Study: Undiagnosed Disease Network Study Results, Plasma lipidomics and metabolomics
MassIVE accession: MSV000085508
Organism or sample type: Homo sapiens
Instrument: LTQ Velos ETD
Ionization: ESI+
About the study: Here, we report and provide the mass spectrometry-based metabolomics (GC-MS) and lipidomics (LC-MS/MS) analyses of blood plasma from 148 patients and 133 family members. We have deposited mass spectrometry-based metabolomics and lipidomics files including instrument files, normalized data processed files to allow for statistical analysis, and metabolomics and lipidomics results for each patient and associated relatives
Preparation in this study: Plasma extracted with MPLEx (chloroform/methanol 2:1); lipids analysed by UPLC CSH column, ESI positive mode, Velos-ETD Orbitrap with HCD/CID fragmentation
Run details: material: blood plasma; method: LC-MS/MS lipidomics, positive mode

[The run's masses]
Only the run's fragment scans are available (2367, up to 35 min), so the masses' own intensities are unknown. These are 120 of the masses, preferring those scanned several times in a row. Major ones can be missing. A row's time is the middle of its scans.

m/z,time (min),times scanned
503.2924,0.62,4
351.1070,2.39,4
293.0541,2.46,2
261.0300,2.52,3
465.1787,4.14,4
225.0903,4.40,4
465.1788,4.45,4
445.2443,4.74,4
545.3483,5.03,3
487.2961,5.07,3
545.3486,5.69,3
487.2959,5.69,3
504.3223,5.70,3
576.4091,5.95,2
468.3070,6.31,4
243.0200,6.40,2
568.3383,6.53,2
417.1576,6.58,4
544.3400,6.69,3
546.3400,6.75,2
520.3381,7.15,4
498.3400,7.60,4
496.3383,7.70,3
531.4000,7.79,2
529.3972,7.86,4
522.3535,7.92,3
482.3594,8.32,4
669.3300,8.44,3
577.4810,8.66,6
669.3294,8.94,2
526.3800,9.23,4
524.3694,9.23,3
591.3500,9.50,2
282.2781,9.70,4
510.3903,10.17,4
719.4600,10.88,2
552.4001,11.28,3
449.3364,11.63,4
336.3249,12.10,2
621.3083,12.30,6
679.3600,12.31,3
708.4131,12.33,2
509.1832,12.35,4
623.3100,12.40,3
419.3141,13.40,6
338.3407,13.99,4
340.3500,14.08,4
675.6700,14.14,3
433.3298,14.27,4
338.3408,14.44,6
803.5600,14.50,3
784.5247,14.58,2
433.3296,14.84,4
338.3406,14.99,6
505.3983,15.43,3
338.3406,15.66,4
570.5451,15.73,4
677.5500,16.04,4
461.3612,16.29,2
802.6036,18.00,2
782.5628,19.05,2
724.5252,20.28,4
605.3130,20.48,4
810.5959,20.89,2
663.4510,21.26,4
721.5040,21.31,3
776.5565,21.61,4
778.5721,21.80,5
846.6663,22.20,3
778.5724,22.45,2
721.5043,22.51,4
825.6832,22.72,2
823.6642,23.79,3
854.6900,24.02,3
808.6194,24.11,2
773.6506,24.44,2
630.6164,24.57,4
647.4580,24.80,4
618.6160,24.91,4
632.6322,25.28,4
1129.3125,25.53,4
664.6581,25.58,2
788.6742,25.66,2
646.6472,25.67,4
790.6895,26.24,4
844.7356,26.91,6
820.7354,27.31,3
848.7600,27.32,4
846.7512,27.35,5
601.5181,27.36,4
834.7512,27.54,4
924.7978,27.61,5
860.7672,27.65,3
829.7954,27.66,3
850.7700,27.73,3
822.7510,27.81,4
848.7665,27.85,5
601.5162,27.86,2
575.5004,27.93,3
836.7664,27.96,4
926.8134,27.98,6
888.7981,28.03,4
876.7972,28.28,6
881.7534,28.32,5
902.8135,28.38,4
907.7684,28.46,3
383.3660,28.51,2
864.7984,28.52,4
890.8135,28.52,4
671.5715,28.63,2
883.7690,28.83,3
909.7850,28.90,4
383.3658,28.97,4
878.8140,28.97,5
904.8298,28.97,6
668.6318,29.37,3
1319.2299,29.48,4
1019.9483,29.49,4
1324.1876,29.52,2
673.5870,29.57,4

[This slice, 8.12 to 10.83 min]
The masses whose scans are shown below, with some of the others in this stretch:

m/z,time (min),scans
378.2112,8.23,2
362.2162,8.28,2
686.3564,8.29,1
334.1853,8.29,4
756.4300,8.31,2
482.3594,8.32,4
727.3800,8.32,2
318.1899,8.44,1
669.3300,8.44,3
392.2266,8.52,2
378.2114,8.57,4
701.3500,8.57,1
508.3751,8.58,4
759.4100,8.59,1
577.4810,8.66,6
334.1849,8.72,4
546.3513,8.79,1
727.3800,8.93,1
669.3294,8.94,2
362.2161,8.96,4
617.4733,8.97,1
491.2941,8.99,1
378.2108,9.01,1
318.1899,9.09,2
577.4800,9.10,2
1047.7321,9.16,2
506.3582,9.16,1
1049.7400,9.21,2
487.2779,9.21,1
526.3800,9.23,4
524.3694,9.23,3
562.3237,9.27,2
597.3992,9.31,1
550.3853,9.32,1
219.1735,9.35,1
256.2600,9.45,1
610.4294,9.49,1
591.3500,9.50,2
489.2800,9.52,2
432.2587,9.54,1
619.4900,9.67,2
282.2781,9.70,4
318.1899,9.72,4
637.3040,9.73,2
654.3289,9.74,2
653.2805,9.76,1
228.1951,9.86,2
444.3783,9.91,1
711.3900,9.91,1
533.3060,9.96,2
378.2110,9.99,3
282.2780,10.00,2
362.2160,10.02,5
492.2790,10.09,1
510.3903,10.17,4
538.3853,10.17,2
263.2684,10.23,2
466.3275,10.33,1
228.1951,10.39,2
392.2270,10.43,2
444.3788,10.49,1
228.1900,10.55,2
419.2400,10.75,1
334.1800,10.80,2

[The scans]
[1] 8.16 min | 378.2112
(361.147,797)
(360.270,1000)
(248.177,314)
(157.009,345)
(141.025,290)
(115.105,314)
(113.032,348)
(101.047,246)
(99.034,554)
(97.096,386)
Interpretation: Ion formula probably C17H32NO8+. A better scan would help confirm this.

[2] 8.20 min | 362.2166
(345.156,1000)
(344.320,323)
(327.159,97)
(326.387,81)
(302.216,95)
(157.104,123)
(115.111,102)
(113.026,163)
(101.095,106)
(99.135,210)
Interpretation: Ion formula probably C17H32NO7+. A better scan would help confirm this.

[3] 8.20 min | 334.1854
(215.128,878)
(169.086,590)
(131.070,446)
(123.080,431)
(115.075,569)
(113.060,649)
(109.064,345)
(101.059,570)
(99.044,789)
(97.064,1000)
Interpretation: Ion formula probably C15H28NO7+. The call may need more than this one scan.
Assigned peaks:
m/z 97.064 C6H9O+
m/z 99.044 C5H7O2+
m/z 101.059 C5H9O2+
m/z 109.064 C7H9O+
m/z 113.060 C6H9O2+
m/z 115.075 C6H11O2+
m/z 123.080 C8H11O+
m/z 131.070 C6H11O3+
m/z 169.086 C9H13O3+
m/z 215.128 C11H19O4+

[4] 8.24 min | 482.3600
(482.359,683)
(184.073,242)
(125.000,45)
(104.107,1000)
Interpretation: Likely the lipid LPC O-16:0 (C24H52NO6P, [M+H]+).
Assigned peaks:
m/z 104.107 C5H14NO+
m/z 125.000 C2H6O4P+
m/z 184.073 C5H15NO4P+
m/z 482.359 C24H53NO6P+ (precursor)

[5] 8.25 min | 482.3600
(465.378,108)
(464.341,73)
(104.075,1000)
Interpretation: Ion formula probably C24H53NO6P+. A better scan would help confirm this.

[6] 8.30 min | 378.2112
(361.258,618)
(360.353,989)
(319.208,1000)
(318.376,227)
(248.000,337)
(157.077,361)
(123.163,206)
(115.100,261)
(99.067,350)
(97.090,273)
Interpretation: Ion formula probably C17H32NO8+. A better scan would help confirm this.

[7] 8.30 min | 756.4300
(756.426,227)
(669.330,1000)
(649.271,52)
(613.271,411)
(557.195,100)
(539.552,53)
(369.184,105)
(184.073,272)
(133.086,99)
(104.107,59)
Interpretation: Small ions: 133.086 C6H13O3+, 104.107 C5H14NO+. Formula: undetermined. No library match.

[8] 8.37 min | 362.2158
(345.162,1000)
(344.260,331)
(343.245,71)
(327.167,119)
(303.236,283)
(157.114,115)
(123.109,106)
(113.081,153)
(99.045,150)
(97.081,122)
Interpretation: Ion formula C17H32NO7+; adduct and structure open. A better scan would help confirm this.

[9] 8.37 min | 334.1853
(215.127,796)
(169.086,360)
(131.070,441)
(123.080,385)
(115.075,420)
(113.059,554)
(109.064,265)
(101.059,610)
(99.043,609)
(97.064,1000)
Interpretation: Ion formula probably C15H28NO7+. The call may need more than this one scan.
Assigned peaks:
m/z 97.064 C6H9O+
m/z 99.043 C5H7O2+
m/z 101.059 C5H9O2+
m/z 109.064 C7H9O+
m/z 113.059 C6H9O2+
m/z 115.075 C6H11O2+
m/z 123.080 C8H11O+
m/z 131.070 C6H11O3+
m/z 169.086 C9H13O3+
m/z 215.127 C11H19O4+

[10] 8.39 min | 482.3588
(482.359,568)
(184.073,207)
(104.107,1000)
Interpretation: Likely the lipid LPC O-16:0 (C24H52NO6P, [M+H]+).
Assigned peaks:
m/z 104.107 C5H14NO+
m/z 184.073 C5H15NO4P+
m/z 482.359 C24H53NO6P+ (precursor)

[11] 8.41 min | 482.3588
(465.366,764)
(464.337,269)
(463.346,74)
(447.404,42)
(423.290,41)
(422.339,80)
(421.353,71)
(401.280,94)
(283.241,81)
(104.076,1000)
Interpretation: Ion formula C24H53NO6P+; adduct and structure open. A better scan would help confirm this.

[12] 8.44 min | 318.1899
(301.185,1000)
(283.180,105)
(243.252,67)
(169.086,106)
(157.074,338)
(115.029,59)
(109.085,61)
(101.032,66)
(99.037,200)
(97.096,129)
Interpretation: Ion formula C15H28NO6+; adduct and structure open. A better scan would help confirm this. Some main peaks are unassigned, so the spectrum may be mixed.

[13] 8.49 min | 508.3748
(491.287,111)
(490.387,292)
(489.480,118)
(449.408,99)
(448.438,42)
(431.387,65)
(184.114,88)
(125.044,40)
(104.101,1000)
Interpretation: Ion formula probably C26H55NO6P+.

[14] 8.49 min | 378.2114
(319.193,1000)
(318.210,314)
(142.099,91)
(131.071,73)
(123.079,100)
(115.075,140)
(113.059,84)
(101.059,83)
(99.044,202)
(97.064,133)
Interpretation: Small ions: 131.071 C6H11O3+, 115.075 C6H11O2+, 113.059 C6H9O2+. Formula: undetermined. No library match.

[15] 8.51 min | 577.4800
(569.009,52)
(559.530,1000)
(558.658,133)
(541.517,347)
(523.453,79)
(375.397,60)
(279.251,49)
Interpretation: Ion formula C36H65O5+; adduct and structure open. A better scan would help confirm this. Some main peaks are unassigned, so the spectrum may be mixed.

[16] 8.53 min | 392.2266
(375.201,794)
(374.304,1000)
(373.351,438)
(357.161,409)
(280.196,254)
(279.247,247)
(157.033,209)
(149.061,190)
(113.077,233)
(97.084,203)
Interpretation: Precursor loses NH3 to 375.201. Formula: undetermined. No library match.

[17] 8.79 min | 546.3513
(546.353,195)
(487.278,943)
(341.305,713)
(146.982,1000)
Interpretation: Likely the lipid LPC 18:0 (C26H54NO7P, [M+Na]+).
Assigned peaks:
m/z 146.982 C2H5NaO4P+
m/z 341.305 C21H41O3+
m/z 487.278 C23H45NaO7P+
m/z 546.353 C26H54NNaO7P+ (precursor)

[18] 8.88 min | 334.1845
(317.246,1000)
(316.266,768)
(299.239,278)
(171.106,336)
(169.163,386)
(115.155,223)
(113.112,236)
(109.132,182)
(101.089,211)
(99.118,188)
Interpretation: Ion formula C15H28NO7+; adduct and structure open. A better scan would help confirm this.

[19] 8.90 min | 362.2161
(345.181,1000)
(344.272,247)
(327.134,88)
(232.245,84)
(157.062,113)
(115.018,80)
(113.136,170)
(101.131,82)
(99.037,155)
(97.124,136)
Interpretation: Ion formula C17H32NO7+; adduct and structure open. A better scan would help confirm this.

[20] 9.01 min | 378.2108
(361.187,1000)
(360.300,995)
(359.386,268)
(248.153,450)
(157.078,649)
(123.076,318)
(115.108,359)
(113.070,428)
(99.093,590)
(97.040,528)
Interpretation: Small ions: 113.070 C5H9N2O+. Formula: undetermined. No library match.

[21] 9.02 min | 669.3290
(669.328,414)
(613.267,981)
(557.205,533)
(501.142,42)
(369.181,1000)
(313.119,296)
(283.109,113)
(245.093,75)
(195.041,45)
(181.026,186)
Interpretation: Precursor loses C4H8 to 613.267. Candidate ion formulas, none certain: C41H46N2NaO5+ 0.13. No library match.

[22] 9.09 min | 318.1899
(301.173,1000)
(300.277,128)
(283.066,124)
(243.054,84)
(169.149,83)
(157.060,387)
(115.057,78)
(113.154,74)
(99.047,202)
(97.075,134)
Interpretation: Ion formula C15H28NO6+; adduct and structure open. A better scan would help confirm this. Some main peaks are unassigned, so the spectrum may be mixed.

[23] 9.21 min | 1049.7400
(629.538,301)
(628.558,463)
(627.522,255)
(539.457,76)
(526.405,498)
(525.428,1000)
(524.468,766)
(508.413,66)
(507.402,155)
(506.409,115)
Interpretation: Ion formula probably C52H109N2O14P2+. What was isolated is the M+2 isotope of that ion.

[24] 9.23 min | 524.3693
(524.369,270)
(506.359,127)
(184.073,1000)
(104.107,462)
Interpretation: Lipid: LPC 18:0 (C26H54NO7P, [M+H]+).
Assigned peaks:
m/z 104.107 C5H14NO+
m/z 184.073 C5H15NO4P+
m/z 506.359 C26H53NO6P+
m/z 524.369 C26H55NO7P+ (precursor)

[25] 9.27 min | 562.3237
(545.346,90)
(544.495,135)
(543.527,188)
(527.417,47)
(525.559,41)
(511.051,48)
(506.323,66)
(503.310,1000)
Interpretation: Appears at about the same time as scan 24, and together they fit one molecule, C26H54NO7P, as [M+H]+ there and [M+K]+ here. The ion is then C26H54KNO7P+.

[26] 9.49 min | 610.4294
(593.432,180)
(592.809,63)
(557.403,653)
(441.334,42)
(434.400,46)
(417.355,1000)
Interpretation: Ion C34H60NO8+, likely [M+NH4]+ of C34H56O8; structure open. A better scan would help confirm this.
Structure candidates for C34H56O8 [M+NH4]+, most likely first:
Cc1c(OC2OC(C(=O)O)C(O)C(O)C2O)cc2c(c1C)OC(C)(CCCC(C)CCCC(C)CCCC(C)C)CC2 (in silico) (0.16)
Cc1cc(OC2OC(C(=O)O)C(O)C(O)C2O)c(C)c2c1OC(C)(CCCC(C)CCCC(C)CCCC(C)C)CC2 (in silico) (0.03)
other (0.81)
Assigned peaks:
m/z 417.355 C24H49O5+
m/z 434.400 C28H52NO2+
m/z 557.403 C31H57O8+

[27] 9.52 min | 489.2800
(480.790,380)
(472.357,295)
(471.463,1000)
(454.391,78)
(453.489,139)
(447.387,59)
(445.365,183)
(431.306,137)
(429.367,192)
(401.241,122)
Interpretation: Ion formula probably C26H42NaO7+. A better scan would help confirm this.

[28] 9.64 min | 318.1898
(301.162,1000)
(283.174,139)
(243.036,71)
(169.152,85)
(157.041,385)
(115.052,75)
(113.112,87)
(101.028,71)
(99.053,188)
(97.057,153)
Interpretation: Ion formula probably C15H28NO6+. A better scan would help confirm this.

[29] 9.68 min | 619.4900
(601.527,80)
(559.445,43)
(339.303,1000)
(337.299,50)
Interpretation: Ion formula probably C36H68NaO6+. A better scan would help confirm this.

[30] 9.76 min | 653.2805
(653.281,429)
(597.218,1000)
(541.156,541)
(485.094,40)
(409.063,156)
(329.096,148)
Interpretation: Precursor loses C4H8 to 597.218. Candidate ion formulas, none certain: C36H42N2NaO8+ 0.22. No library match.

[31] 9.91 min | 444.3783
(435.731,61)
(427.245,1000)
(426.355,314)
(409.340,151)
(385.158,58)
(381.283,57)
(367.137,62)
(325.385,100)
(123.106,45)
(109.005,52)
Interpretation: Reads as siloxane background ion. A better scan would help confirm this.

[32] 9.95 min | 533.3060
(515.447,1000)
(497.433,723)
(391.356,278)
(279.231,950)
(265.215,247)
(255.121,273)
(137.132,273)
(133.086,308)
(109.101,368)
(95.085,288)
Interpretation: Ion formula probably C30H45O8+. A better scan would help confirm this.
Assigned peaks:
m/z 95.085 C7H11+
m/z 109.101 C8H13+
m/z 137.132 C10H17+
m/z 265.215 C17H29O2+
m/z 279.231 C18H31O2+

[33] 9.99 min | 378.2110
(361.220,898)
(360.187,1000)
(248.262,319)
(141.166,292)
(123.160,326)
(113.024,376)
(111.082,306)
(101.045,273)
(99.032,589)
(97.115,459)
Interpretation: Ion formula probably C17H32NO8+. A better scan would help confirm this.

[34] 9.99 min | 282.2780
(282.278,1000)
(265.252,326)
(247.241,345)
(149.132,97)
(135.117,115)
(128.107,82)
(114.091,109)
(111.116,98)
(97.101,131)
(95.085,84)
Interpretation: Tentatively the lipid FA 18:1 amide (C18H35NO, [M+H]+).
Assigned peaks:
m/z 95.085 C7H11+
m/z 97.101 C7H13+
m/z 111.116 C8H15+
m/z 114.091 C6H12NO+
m/z 128.107 C7H14NO+
m/z 135.117 C10H15+
m/z 149.132 C11H17+
m/z 247.241 C18H31+
m/z 265.252 C18H33O+
m/z 282.278 C18H36NO+ (precursor)

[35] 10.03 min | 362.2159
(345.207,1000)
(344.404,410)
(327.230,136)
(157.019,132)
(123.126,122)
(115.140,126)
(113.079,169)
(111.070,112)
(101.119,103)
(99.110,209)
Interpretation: Ion formula C17H32NO7+; adduct and structure open. A better scan would help confirm this.

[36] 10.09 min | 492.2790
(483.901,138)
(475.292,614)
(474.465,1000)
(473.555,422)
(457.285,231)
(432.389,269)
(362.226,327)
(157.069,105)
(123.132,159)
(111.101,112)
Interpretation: Ion formula C23H42NO10+; adduct and structure open. A better scan would help confirm this.

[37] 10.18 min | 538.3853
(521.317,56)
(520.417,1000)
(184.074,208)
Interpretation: Ion formula C27H57NO7P+; adduct and structure open. A better scan would help confirm this. Some main peaks are unassigned, so the spectrum may be mixed.

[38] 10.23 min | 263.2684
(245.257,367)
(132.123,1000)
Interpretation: Ion formula probably C14H35N2O2+. A better scan would help confirm this. Some main peaks are unassigned, so the spectrum may be mixed.

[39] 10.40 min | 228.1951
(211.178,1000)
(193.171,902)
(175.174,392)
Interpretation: Ion formula probably C13H26NO2+. A better scan would help confirm this. Some main peaks are unassigned, so the spectrum may be mixed.

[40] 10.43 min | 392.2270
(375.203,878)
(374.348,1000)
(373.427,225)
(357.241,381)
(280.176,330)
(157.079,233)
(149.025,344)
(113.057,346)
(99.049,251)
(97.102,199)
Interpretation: Ion formula probably C18H34NO8+. A better scan would help confirm this.

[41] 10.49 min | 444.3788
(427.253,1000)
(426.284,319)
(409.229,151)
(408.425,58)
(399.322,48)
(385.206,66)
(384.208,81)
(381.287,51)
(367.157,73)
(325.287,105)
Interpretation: Reads as siloxane background ion. A better scan would help confirm this.

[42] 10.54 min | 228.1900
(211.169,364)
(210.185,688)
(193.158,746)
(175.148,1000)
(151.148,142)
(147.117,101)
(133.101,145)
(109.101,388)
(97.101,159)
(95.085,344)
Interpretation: Formula: undetermined. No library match.

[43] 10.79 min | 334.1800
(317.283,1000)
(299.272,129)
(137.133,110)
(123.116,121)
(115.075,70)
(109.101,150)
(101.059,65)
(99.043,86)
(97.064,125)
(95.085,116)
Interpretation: Small ions: 137.133 C10H17+, 123.116 C9H15+, 109.101 C8H13+, 101.059 C5H9O2+, 95.085 C7H11+. Formula: undetermined. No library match.

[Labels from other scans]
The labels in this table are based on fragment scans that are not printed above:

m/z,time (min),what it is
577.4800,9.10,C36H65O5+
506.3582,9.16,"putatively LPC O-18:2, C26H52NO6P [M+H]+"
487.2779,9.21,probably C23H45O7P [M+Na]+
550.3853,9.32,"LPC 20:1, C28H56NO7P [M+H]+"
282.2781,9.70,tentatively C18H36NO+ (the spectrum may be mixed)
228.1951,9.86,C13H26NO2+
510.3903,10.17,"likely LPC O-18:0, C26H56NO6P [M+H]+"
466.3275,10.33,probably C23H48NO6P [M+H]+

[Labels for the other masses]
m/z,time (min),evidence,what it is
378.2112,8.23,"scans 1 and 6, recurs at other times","tentatively C17H32NO8+ (perhaps background, or a peak's tail)"
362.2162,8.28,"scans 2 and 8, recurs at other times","tentatively C17H32NO7+ (perhaps background, or a peak's tail)"
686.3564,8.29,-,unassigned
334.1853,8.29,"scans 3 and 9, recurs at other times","tentatively C15H28NO7+ (perhaps background, or a peak's tail)"
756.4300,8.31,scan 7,unassigned
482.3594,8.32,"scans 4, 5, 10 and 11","likely LPC O-16:0, C24H52NO6P [M+H]+"
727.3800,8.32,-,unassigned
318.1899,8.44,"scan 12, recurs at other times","probably C15H28NO6+ (the spectrum may be mixed) (perhaps background, or a peak's tail)"
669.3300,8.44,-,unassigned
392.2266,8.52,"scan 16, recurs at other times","unassigned (perhaps background, or a peak's tail)"
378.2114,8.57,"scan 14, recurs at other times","unassigned (perhaps background, or a peak's tail)"
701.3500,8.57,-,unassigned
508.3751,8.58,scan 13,tentatively C26H55NO6P+
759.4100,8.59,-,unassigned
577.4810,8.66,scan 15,probably C36H65O5+ (the spectrum may be mixed)
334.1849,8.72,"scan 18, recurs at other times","probably C15H28NO7+ (perhaps background, or a peak's tail)"
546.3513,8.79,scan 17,"likely LPC 18:0, C26H54NO7P [M+Na]+"
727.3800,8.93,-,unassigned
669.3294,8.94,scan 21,unassigned
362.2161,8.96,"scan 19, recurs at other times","probably C17H32NO7+ (perhaps background, or a peak's tail)"
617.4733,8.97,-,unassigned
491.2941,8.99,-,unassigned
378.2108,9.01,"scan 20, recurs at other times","unassigned (perhaps background, or a peak's tail)"
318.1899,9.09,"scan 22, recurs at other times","probably C15H28NO6+ (the spectrum may be mixed) (perhaps background, or a peak's tail)"
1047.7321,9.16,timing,probably [2M+H]+ of the molecule that gives 524.3694 (LPC 18:0)
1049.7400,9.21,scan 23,perhaps an isotope peak of C52H109N2O14P2+
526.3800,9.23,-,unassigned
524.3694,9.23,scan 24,"LPC 18:0, C26H54NO7P [M+H]+"
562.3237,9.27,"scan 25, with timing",probably [M+K]+ of the molecule that gives 524.3694 (LPC 18:0)
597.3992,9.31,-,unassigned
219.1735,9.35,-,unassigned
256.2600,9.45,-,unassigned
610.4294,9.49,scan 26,probably C34H56O8 [M+NH4]+
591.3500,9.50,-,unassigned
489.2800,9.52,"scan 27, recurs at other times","tentatively C26H42NaO7+ (perhaps background, or a peak's tail)"
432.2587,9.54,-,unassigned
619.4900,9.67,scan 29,tentatively C36H68NaO6+
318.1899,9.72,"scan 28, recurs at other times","tentatively C15H28NO6+ (perhaps background, or a peak's tail)"
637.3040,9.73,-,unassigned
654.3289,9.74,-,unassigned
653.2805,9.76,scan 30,unassigned
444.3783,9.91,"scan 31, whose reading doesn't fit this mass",unassigned
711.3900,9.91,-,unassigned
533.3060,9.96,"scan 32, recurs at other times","tentatively C30H45O8+ (perhaps background, or a peak's tail)"
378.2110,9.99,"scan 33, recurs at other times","tentatively C17H32NO8+ (perhaps background, or a peak's tail)"
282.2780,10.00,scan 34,"tentatively FA 18:1 amide, C18H35NO [M+H]+, usually a lab contaminant"
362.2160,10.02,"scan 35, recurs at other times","probably C17H32NO7+ (perhaps background, or a peak's tail)"
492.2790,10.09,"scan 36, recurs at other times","probably C23H42NO10+ (perhaps background, or a peak's tail)"
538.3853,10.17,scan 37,probably C27H57NO7P+ (the spectrum may be mixed)
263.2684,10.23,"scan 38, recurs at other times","tentatively C14H35N2O2+ (the spectrum may be mixed) (perhaps background, or a peak's tail)"
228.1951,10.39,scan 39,tentatively C13H26NO2+ (the spectrum may be mixed)
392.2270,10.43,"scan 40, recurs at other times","tentatively C18H34NO8+ (perhaps background, or a peak's tail)"
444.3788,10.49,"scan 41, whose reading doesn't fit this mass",unassigned
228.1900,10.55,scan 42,unassigned
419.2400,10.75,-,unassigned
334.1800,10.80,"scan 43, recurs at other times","unassigned (perhaps background, or a peak's tail)"

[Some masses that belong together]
- At 9.23 min, 3 masses probably come from one molecule, LPC 18:0 (C26H54NO7P): 524.3694 [M+H]+, 562.3237 [M+K]+ and 1047.7321 [2M+H]+.